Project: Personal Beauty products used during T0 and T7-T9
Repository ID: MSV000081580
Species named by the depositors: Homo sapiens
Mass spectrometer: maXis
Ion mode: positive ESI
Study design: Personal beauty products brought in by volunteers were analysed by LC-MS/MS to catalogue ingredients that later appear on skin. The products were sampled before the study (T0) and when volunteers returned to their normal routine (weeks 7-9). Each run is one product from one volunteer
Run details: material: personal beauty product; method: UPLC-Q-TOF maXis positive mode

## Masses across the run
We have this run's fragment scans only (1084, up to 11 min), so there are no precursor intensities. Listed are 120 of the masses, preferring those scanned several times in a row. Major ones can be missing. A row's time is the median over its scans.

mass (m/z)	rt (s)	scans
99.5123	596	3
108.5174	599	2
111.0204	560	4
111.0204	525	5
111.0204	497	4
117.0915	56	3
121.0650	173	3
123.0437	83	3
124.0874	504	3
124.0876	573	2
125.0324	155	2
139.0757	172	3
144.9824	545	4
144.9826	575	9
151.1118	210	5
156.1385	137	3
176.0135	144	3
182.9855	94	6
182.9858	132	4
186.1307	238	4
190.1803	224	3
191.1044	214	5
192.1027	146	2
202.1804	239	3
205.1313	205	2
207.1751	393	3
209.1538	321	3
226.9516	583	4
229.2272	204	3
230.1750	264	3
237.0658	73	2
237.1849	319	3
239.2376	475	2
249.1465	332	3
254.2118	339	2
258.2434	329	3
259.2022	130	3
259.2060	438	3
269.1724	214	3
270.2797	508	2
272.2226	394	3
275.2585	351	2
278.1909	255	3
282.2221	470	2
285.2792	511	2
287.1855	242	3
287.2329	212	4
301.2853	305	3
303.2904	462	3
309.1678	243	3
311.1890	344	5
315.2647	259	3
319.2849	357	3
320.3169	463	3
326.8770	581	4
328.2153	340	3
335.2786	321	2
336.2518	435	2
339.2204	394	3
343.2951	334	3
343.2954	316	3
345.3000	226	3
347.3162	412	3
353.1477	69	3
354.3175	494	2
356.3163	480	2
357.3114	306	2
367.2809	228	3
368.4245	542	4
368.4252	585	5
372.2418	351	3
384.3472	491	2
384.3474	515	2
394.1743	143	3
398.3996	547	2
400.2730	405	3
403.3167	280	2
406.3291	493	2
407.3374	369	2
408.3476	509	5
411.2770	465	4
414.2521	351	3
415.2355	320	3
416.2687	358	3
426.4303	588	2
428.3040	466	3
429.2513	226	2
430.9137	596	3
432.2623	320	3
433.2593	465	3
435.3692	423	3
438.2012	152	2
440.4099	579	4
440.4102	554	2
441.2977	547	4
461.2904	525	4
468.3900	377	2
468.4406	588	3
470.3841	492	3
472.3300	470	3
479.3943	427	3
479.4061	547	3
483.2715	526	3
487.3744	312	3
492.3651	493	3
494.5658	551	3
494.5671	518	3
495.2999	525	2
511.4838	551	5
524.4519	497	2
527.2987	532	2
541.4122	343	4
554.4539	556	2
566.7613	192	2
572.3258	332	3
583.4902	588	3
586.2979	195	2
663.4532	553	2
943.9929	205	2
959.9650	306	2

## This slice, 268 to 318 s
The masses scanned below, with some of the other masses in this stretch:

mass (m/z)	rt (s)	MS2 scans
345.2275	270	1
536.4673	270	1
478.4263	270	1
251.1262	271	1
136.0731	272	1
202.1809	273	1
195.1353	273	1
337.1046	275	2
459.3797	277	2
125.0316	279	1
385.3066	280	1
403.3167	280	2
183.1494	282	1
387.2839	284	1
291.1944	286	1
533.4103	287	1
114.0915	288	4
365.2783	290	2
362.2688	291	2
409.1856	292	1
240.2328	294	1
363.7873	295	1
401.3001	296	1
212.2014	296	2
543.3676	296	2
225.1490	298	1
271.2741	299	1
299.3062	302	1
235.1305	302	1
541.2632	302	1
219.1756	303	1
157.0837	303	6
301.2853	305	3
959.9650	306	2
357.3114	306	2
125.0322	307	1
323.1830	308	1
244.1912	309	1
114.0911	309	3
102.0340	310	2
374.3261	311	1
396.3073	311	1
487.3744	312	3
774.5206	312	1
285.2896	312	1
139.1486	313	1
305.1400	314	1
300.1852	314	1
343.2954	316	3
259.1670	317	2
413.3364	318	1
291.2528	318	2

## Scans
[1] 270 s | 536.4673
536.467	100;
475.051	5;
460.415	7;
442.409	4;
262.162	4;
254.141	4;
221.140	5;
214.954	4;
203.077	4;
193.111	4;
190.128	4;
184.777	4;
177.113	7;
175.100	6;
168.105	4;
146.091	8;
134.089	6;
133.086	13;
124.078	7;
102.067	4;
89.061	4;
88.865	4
Low-mass fragments fit 146.091 C5H12N3O2+, 89.061 C4H9O2+. Possible markers: 89.061 (polyethylene glycol unit). Formula: undetermined. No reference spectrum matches.

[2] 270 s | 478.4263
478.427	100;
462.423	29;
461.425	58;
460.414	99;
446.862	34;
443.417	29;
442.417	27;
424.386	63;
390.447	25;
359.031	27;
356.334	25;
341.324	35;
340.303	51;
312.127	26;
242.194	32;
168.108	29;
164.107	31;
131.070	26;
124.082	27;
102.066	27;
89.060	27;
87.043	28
Tentative composition C30H56NO3+. Some main peaks are unassigned, so the spectrum may be mixed.

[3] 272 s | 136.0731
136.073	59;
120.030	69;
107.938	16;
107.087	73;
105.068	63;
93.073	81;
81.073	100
Tentative composition C6H11NNaO+. This ion alone may not settle the call. Some main peaks are unassigned, so the spectrum may be mixed.

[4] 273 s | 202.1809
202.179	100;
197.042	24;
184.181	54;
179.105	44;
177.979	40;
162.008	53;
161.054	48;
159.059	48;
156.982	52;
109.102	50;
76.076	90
Tentative composition C11H24NO2+. Some main peaks are unassigned, so the spectrum may be mixed.

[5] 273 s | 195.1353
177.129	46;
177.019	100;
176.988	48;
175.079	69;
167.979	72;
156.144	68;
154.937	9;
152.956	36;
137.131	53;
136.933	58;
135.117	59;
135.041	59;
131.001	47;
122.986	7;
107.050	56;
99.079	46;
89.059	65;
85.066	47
The ion is C10H20NaO2+. This ion alone may not settle the call.

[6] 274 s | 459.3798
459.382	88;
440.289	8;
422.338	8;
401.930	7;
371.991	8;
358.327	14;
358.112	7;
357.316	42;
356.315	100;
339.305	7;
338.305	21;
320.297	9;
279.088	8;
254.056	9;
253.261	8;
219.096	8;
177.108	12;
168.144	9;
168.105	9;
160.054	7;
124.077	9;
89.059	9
Tentative composition C25H51N2O5+. A better scan would help confirm this.
Peak formulas, by exact mass: 459.382 C25H51N2O5+ precursor; 356.315 C21H42NO3+; 338.305 C21H40NO2+; 219.096 C8H15N2O5+; 124.077 C7H10NO+

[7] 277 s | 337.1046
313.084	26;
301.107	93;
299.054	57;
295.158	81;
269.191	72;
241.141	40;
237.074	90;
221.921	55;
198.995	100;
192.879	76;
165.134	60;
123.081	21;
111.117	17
Low-mass fragments fit 123.081 C8H11O+, 111.117 C8H15+. Formula: undetermined. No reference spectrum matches.

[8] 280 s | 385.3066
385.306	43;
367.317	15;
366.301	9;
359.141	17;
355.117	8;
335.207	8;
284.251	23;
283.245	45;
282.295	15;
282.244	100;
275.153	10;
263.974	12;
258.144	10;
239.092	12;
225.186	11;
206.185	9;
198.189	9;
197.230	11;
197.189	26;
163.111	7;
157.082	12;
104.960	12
Tentative composition C21H41N2O4+.

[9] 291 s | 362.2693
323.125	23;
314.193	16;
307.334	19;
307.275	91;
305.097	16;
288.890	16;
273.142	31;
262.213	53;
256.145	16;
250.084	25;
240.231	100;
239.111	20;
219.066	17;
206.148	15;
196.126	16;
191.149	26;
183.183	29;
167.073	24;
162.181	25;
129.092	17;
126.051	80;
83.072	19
Tentative composition C22H36NO3+. Some main peaks are unassigned, so the spectrum may be mixed.

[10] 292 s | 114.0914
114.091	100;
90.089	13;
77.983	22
The ion is C6H12NO+. A better scan would help confirm this.

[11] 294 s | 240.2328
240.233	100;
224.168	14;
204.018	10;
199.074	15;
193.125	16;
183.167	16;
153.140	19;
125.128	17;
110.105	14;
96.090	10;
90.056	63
Tentative composition C15H30NO+. A better scan would help confirm this. Some main peaks are unassigned, so the spectrum may be mixed.

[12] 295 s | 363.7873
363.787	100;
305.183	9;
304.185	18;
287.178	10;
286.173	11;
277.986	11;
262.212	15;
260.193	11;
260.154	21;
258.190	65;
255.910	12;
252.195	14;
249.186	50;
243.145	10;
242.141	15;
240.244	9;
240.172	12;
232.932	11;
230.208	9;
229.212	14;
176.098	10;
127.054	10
Low-mass fragments fit 127.054 C10H7+. Formula: undetermined. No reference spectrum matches.

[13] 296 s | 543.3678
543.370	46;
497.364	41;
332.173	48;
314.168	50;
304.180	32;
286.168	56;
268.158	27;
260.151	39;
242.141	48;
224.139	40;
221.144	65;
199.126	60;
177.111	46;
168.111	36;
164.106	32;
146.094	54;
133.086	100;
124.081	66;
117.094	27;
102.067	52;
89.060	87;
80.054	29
Tentative composition C33H51O6+. The call may need more than this one scan. Some main peaks are unassigned, so the spectrum may be mixed.

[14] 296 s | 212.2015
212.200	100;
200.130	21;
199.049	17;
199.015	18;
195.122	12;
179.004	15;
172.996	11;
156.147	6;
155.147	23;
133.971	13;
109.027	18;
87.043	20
Tentative composition C13H26NO+. This ion alone may not settle the call. Some main peaks are unassigned, so the spectrum may be mixed.

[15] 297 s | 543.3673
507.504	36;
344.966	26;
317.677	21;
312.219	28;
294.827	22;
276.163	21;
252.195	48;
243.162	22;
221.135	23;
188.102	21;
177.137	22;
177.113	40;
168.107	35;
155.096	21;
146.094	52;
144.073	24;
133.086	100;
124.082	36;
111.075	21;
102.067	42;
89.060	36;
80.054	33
Tentative composition C33H51O6+. The call may need more than this one scan. Some main peaks are unassigned, so the spectrum may be mixed.

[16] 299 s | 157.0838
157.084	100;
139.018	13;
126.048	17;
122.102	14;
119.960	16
Tentative composition C6H14NaO3+. This ion alone may not settle the call.

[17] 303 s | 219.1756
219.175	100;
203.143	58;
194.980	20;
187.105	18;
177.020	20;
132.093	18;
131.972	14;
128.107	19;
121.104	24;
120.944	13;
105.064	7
Tentative composition C15H23O+.

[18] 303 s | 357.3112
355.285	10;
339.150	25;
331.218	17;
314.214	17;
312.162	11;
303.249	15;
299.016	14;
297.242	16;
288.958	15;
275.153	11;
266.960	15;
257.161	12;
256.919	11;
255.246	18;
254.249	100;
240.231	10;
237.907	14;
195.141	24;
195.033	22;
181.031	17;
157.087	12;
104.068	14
Tentative composition C20H41N2O3+. Some main peaks are unassigned, so the spectrum may be mixed.

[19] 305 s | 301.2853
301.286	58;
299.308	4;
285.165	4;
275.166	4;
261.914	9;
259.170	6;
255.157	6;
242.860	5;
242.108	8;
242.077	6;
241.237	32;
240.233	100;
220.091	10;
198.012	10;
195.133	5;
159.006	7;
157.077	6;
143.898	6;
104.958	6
[M+H]+ of C17H36N2O2; probably lauramidopropyl dimethylamine oxide, CCCCCCCCCCCC(=O)NCCC[N+](C)(C)[O-] or a near isomer. A better scan would help confirm this.
Peak formulas, by exact mass: 301.286 C17H37N2O2+ precursor; 240.233 C15H30NO+ (loss of C2H7NO)

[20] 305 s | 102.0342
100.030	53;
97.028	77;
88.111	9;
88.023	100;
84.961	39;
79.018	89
Formula: undetermined. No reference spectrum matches.

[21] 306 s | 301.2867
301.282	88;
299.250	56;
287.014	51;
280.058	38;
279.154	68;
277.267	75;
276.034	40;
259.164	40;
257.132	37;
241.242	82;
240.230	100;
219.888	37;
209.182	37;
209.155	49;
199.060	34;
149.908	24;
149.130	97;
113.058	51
The ion is C17H37N2O2+. A better scan would help confirm this. Some main peaks are unassigned, so the spectrum may be mixed.

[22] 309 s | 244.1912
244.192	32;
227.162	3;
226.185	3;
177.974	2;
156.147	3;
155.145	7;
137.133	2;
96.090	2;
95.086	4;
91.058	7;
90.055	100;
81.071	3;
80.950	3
Tentative composition C13H26NO3+. The call may need more than this one scan.
Peak formulas, by exact mass: 244.192 C13H26NO3+ precursor; 90.055 C3H8NO2+

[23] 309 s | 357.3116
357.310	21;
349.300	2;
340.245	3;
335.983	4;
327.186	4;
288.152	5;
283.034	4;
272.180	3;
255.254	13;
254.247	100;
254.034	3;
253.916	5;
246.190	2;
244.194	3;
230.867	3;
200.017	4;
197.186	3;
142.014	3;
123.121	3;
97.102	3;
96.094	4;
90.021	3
Likely formula C20H40N2O3 ([M+H]+, ion C20H41N2O3+).
Ranked candidates for C20H40N2O3 [M+H]+: carboxymethyl-dimethyl-[3-(tridecanoylamino)propyl]azanium, CCCCCCCCCCCCC(=O)NCCC[N+](C)(C)CC(=O)[O-]: 0.29; carboxymethyl-[4-(dodecylamino)-4-oxobutyl]-dimethylazanium, CCCCCCCCCCCCNC(=O)CCC[N+](C)(C)CC(=O)[O-]: 0.06; none of these: 0.65
Peak formulas, by exact mass: 357.310 C20H41N2O3+ precursor; 254.247 C16H32NO+

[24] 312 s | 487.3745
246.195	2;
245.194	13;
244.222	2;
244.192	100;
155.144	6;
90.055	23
The ion at 244.192 would be the monomer if this is a proton-bound dimer. Low-mass fragments fit 155.144 C10H19O+, 90.055 C3H8NO2+. Formula: undetermined. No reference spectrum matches.

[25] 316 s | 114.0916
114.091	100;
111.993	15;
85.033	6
The ion is C6H12NO+. A better scan would help confirm this.

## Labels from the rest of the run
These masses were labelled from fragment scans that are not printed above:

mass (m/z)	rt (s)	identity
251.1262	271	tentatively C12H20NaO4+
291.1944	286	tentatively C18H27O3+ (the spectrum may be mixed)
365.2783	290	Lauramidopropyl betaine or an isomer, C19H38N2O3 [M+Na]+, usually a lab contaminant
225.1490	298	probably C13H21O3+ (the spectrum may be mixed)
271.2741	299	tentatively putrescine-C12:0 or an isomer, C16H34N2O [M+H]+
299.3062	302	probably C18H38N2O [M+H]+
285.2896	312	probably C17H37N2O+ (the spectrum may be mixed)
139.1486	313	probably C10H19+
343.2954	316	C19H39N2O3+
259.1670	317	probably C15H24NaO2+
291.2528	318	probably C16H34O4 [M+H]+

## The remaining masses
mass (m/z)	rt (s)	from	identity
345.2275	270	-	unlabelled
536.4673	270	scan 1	unlabelled
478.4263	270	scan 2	tentatively C30H56NO3+ (the spectrum may be mixed)
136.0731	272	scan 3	tentatively C6H11NNaO+ (the spectrum may be mixed)
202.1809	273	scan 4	tentatively C11H24NO2+ (the spectrum may be mixed)
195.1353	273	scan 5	probably C10H20NaO2+
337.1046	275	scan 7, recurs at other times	unlabelled (perhaps background, or a peak's tail)
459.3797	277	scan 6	tentatively C25H51N2O5+
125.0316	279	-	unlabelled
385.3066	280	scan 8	tentatively C21H41N2O4+
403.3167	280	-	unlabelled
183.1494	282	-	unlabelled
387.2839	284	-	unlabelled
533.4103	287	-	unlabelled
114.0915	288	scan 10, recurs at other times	probably C6H12NO+ (perhaps background, or a peak's tail)
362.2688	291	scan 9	tentatively C22H36NO3+ (the spectrum may be mixed)
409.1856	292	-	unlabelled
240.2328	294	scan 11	tentatively C15H30NO+ (the spectrum may be mixed)
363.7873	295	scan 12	unlabelled
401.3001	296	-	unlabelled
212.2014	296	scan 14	tentatively C13H26NO+ (the spectrum may be mixed)
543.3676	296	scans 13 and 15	tentatively C33H51O6+ (the spectrum may be mixed)
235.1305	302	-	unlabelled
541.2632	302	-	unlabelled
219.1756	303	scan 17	tentatively C15H23O+
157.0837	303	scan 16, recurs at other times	tentatively C6H14NaO3+ (perhaps background, or a peak's tail)
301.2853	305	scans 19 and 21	likely lauramidopropyl dimethylamine oxide or an isomer, C17H36N2O2 [M+H]+, usually a lab contaminant
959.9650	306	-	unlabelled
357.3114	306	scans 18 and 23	probably C20H40N2O3 [M+H]+
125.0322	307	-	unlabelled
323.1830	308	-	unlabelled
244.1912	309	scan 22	tentatively C13H26NO3+
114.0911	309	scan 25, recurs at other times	probably C6H12NO+ (perhaps background, or a peak's tail)
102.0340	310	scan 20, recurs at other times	unlabelled (perhaps background, or a peak's tail)
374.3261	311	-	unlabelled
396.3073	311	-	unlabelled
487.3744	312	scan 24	unlabelled
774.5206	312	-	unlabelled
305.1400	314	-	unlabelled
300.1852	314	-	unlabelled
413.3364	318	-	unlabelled